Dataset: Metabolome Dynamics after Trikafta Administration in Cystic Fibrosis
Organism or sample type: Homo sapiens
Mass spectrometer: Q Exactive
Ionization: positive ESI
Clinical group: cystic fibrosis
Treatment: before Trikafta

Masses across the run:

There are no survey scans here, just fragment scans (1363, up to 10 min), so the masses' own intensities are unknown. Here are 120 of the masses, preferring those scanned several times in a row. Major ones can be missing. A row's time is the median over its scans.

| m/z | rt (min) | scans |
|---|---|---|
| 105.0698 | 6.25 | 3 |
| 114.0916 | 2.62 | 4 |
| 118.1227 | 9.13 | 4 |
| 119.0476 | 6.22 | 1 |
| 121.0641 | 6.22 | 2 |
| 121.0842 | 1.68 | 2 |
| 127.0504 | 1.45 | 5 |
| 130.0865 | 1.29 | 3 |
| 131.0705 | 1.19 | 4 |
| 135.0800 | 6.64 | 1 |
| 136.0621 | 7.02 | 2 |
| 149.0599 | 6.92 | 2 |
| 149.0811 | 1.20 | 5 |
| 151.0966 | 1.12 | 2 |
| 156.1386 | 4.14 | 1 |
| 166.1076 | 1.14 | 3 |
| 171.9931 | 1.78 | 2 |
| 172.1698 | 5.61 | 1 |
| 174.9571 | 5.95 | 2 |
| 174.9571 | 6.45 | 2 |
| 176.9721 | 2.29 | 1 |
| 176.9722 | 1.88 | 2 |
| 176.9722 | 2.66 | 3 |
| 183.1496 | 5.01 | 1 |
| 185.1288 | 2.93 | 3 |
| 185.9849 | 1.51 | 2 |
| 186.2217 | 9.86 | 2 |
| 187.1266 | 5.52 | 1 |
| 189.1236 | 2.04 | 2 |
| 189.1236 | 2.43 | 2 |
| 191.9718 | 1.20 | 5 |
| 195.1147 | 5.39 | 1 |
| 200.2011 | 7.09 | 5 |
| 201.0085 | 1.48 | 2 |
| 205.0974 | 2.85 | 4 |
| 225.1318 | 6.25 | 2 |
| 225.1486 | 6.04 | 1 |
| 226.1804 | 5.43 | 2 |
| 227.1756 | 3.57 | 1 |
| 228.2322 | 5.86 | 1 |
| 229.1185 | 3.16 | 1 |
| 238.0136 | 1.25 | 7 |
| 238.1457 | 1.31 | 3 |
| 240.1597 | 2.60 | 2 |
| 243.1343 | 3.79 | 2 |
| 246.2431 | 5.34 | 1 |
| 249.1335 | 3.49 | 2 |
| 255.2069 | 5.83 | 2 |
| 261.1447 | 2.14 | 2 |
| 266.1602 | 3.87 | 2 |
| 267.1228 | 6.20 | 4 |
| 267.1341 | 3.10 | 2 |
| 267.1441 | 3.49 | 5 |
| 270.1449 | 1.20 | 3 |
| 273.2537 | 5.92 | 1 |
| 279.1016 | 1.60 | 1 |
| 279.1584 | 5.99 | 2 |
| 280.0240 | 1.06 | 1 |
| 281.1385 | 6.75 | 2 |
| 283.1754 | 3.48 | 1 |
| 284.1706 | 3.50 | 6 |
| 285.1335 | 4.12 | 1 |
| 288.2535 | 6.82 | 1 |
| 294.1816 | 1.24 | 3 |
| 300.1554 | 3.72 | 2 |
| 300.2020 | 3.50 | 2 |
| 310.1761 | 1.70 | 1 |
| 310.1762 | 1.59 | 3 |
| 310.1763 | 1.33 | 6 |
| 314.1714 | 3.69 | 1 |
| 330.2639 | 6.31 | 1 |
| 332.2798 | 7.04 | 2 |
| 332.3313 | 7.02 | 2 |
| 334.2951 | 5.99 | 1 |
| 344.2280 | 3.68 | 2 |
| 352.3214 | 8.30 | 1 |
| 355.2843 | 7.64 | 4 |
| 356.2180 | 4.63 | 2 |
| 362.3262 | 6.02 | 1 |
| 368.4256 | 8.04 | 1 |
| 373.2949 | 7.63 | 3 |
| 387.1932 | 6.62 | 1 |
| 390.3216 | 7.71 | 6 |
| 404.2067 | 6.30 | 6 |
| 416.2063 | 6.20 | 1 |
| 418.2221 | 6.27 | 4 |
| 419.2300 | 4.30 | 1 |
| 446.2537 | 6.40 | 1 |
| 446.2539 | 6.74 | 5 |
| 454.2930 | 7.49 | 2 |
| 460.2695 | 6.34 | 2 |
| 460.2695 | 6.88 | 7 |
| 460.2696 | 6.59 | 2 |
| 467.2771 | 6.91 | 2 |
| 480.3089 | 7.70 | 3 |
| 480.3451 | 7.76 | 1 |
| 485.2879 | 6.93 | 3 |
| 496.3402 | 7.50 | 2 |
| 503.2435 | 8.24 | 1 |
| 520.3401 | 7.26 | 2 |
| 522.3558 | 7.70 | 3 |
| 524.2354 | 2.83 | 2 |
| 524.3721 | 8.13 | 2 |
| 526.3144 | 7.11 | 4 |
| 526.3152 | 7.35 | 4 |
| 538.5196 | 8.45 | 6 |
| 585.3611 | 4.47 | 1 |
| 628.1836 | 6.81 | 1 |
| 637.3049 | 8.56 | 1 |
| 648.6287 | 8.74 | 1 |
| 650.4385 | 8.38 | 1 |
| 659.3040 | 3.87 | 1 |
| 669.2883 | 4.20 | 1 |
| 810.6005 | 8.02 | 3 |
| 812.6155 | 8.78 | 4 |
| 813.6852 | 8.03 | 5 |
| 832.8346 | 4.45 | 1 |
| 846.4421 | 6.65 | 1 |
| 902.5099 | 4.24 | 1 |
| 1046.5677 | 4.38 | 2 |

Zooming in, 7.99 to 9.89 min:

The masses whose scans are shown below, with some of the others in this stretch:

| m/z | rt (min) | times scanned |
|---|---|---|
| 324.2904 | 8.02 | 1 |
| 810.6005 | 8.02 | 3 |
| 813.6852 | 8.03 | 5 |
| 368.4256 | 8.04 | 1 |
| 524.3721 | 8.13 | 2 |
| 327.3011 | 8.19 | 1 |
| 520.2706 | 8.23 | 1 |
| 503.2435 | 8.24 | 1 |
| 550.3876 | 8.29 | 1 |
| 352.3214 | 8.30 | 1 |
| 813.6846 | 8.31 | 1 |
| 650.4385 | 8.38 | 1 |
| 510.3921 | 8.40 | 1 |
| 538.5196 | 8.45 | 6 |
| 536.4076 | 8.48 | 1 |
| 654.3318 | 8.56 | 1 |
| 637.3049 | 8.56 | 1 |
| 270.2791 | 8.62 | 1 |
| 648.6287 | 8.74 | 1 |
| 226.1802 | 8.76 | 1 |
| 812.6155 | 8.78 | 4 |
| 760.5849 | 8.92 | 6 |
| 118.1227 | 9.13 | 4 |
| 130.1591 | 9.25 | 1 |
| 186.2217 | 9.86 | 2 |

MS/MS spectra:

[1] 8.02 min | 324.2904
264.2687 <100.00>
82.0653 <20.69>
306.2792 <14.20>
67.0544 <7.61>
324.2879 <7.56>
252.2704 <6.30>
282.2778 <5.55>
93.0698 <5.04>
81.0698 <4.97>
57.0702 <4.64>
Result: Composition C20H38NO2+; not identified further. Likely class: Sphingolipids.
Annotated peaks: m/z 57.0702 C4H9+ | m/z 67.0544 C5H7+ | m/z 81.0698 C6H9+ | m/z 82.0653 C5H8N+ | m/z 93.0698 C7H9+ | m/z 264.2687 C18H34N+ | m/z 306.2792 C20H36NO+ | m/z 324.2879 precursor

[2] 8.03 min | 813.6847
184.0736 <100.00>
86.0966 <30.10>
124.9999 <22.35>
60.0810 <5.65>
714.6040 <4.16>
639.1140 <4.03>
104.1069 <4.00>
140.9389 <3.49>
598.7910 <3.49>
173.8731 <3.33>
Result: [M+H]+ of SM 42:2;O2, C47H93N2O6P (rule-based lipid annotation).
Annotated peaks: m/z 60.0810 C3H10N+ | m/z 86.0966 C5H12N+ | m/z 104.1069 C5H14NO+ | m/z 124.9999 C2H6O4P+ | m/z 184.0736 C5H15NO4P+

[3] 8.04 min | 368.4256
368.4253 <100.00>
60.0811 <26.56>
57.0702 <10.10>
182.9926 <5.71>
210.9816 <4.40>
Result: Composition C25H54N+; not identified further. Likely class: Organonitrogen compounds.
Annotated peaks: m/z 57.0702 C4H9+ | m/z 60.0811 C3H10N+ | m/z 368.4253 precursor

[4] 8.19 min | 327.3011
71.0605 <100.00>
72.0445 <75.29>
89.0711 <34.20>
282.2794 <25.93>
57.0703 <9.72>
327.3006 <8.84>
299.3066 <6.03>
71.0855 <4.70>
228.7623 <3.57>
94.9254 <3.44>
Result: Ion C19H39N2O2+, likely [M+H]+ of C19H38N2O2; structure open.
Annotated peaks: m/z 57.0703 C4H9+ | m/z 71.0605 C3H7N2+ | m/z 71.0855 C5H11+ | m/z 72.0445 C3H6NO+ | m/z 89.0711 C3H9N2O+ | m/z 282.2794 C18H36NO+ | m/z 299.3066 C18H39N2O+ | m/z 327.3006 precursor
Possible structures for C19H38N2O2 [M+H]+ (probability): CCCCCCCCCCCCCCCC(=O)NCCNC=O (in silico): 7% | N-(3-amino-3-oxopropyl)hexadecanamide, CCCCCCCCCCCCCCCC(=O)NCCC(N)=O: 4% | something else: 89%

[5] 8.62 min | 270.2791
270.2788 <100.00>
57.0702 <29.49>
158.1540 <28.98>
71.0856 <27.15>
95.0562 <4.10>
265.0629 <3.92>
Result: Ion C17H36NO+, likely [M+H]+ of C17H35NO; structure open.
Annotated peaks: m/z 57.0702 C4H9+ | m/z 71.0856 C5H11+ | m/z 158.1540 C9H20NO+ | m/z 270.2788 precursor
Possible structures for C17H35NO [M+H]+ (probability): N,N-bis(2-ethylhexyl)formamide, CCCCC(CC)CN(C=O)CC(CC)CCCC: 28% | N,N-dioctylformamide, CCCCCCCCN(C=O)CCCCCCCC: 6% | N-octylnonanamide, CCCCCCCCNC(=O)CCCCCCCC: 4% | something else: 62%

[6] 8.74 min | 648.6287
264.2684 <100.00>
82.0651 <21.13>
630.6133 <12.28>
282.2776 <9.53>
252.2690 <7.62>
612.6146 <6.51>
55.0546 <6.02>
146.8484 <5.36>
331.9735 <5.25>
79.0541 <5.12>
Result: Level 3: Cer 18:1;O2/24:1 | C42H81NO3 | [M+H]+. Double-bond positions are not determined.
Annotated peaks: m/z 55.0546 C4H7+ | m/z 79.0541 C6H7+ | m/z 82.0651 C5H8N+ | m/z 252.2690 C17H34N+ | m/z 264.2684 C18H34N+

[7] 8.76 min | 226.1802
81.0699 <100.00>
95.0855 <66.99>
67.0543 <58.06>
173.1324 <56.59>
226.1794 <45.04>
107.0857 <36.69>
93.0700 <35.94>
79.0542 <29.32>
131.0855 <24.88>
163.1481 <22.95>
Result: Composition C13H24NO2+; not identified further.
Annotated peaks: m/z 67.0543 C5H7+ | m/z 79.0542 C6H7+ | m/z 81.0699 C6H9+ | m/z 93.0700 C7H9+ | m/z 95.0855 C7H11+ | m/z 107.0857 C8H11+ | m/z 131.0855 C10H11+ | m/z 163.1481 C12H19+ | m/z 173.1324 C13H17+ | m/z 226.1794 precursor

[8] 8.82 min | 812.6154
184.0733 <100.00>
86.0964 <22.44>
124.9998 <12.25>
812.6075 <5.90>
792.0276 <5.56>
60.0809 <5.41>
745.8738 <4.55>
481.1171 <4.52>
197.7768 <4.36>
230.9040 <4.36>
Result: PC 38:3, C46H86NO8P, [M+H]+; phosphatidylcholine by its class-specific fragments.
Annotated peaks: m/z 60.0809 C3H10N+ | m/z 86.0964 C5H12N+ | m/z 124.9998 C2H6O4P+ | m/z 184.0733 C5H15NO4P+ | m/z 812.6075 precursor

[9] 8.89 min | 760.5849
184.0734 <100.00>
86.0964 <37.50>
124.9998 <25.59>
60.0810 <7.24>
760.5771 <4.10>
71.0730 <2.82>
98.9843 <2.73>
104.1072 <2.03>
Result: phosphatidylcholine; PC 34:1; C42H82NO8P; [M+H]+.
Annotated peaks: m/z 60.0810 C3H10N+ | m/z 86.0964 C5H12N+ | m/z 124.9998 C2H6O4P+ | m/z 184.0734 C5H15NO4P+ | m/z 760.5771 precursor

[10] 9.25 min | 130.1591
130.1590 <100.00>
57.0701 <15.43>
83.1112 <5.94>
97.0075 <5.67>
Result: Composition C8H20N+; not identified further. Likely class: Organonitrogen compounds.
Annotated peaks: m/z 57.0701 C4H9+ | m/z 130.1590 precursor

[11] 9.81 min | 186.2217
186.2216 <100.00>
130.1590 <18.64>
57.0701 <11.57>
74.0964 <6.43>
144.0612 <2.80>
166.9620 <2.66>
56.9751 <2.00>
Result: Composition C12H28N+; not identified further. Likely class: Organonitrogen compounds.
Annotated peaks: m/z 57.0701 C4H9+ | m/z 74.0964 C4H12N+ | m/z 130.1590 C8H20N+ | m/z 186.2216 precursor

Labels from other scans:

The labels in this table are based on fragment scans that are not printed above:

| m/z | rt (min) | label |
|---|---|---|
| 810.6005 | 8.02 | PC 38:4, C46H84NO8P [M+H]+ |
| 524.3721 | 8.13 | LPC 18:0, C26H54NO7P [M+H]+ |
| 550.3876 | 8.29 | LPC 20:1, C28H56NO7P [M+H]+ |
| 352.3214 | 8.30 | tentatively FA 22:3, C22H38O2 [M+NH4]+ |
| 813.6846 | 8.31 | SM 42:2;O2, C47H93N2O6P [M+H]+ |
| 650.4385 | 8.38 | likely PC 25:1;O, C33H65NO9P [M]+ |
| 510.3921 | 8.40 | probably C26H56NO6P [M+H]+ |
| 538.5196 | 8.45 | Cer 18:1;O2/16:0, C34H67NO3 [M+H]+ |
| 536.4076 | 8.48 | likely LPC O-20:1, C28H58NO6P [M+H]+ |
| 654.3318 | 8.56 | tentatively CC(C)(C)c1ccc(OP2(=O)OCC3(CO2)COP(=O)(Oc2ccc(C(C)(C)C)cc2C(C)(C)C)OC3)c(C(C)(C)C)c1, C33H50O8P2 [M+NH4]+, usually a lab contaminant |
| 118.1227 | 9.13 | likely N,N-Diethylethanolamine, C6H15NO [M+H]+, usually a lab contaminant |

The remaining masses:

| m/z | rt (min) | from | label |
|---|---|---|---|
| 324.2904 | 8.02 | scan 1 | C20H38NO2+ |
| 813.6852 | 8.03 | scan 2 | SM 42:2;O2, C47H93N2O6P [M+H]+ |
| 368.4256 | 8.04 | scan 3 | C25H54N+ |
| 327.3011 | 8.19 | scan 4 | probably C19H38N2O2 [M+H]+ |
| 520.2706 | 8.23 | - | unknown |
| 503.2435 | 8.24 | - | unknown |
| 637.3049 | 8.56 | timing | probably [M+H]+ of the molecule that gives 654.3318 (C33H50O8P2), usually a lab contaminant |
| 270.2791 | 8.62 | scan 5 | probably C17H35NO [M+H]+ |
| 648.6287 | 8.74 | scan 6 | Cer 18:1;O2/24:1, C42H81NO3 [M+H]+ |
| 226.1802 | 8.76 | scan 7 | C13H24NO2+ |
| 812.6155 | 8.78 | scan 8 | PC 38:3, C46H86NO8P [M+H]+ |
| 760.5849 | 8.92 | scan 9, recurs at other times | PC 34:1, C42H82NO8P [M+H]+ (perhaps background, or a peak's tail) |
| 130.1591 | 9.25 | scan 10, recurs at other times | C8H20N+ (perhaps background, or a peak's tail) |
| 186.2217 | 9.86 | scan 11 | C12H28N+ |

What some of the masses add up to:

- At 8.56 min, 2 masses probably come from one molecule, tentatively CC(C)(C)c1ccc(OP2(=O)OCC3(CO2)COP(=O)(Oc2ccc(C(C)(C)C)cc2C(C)(C)C)OC3)c(C(C)(C)C)c1 (C33H50O8P2), usually a lab contaminant: 654.3318 [M+NH4]+ and 637.3049 [M+H]+.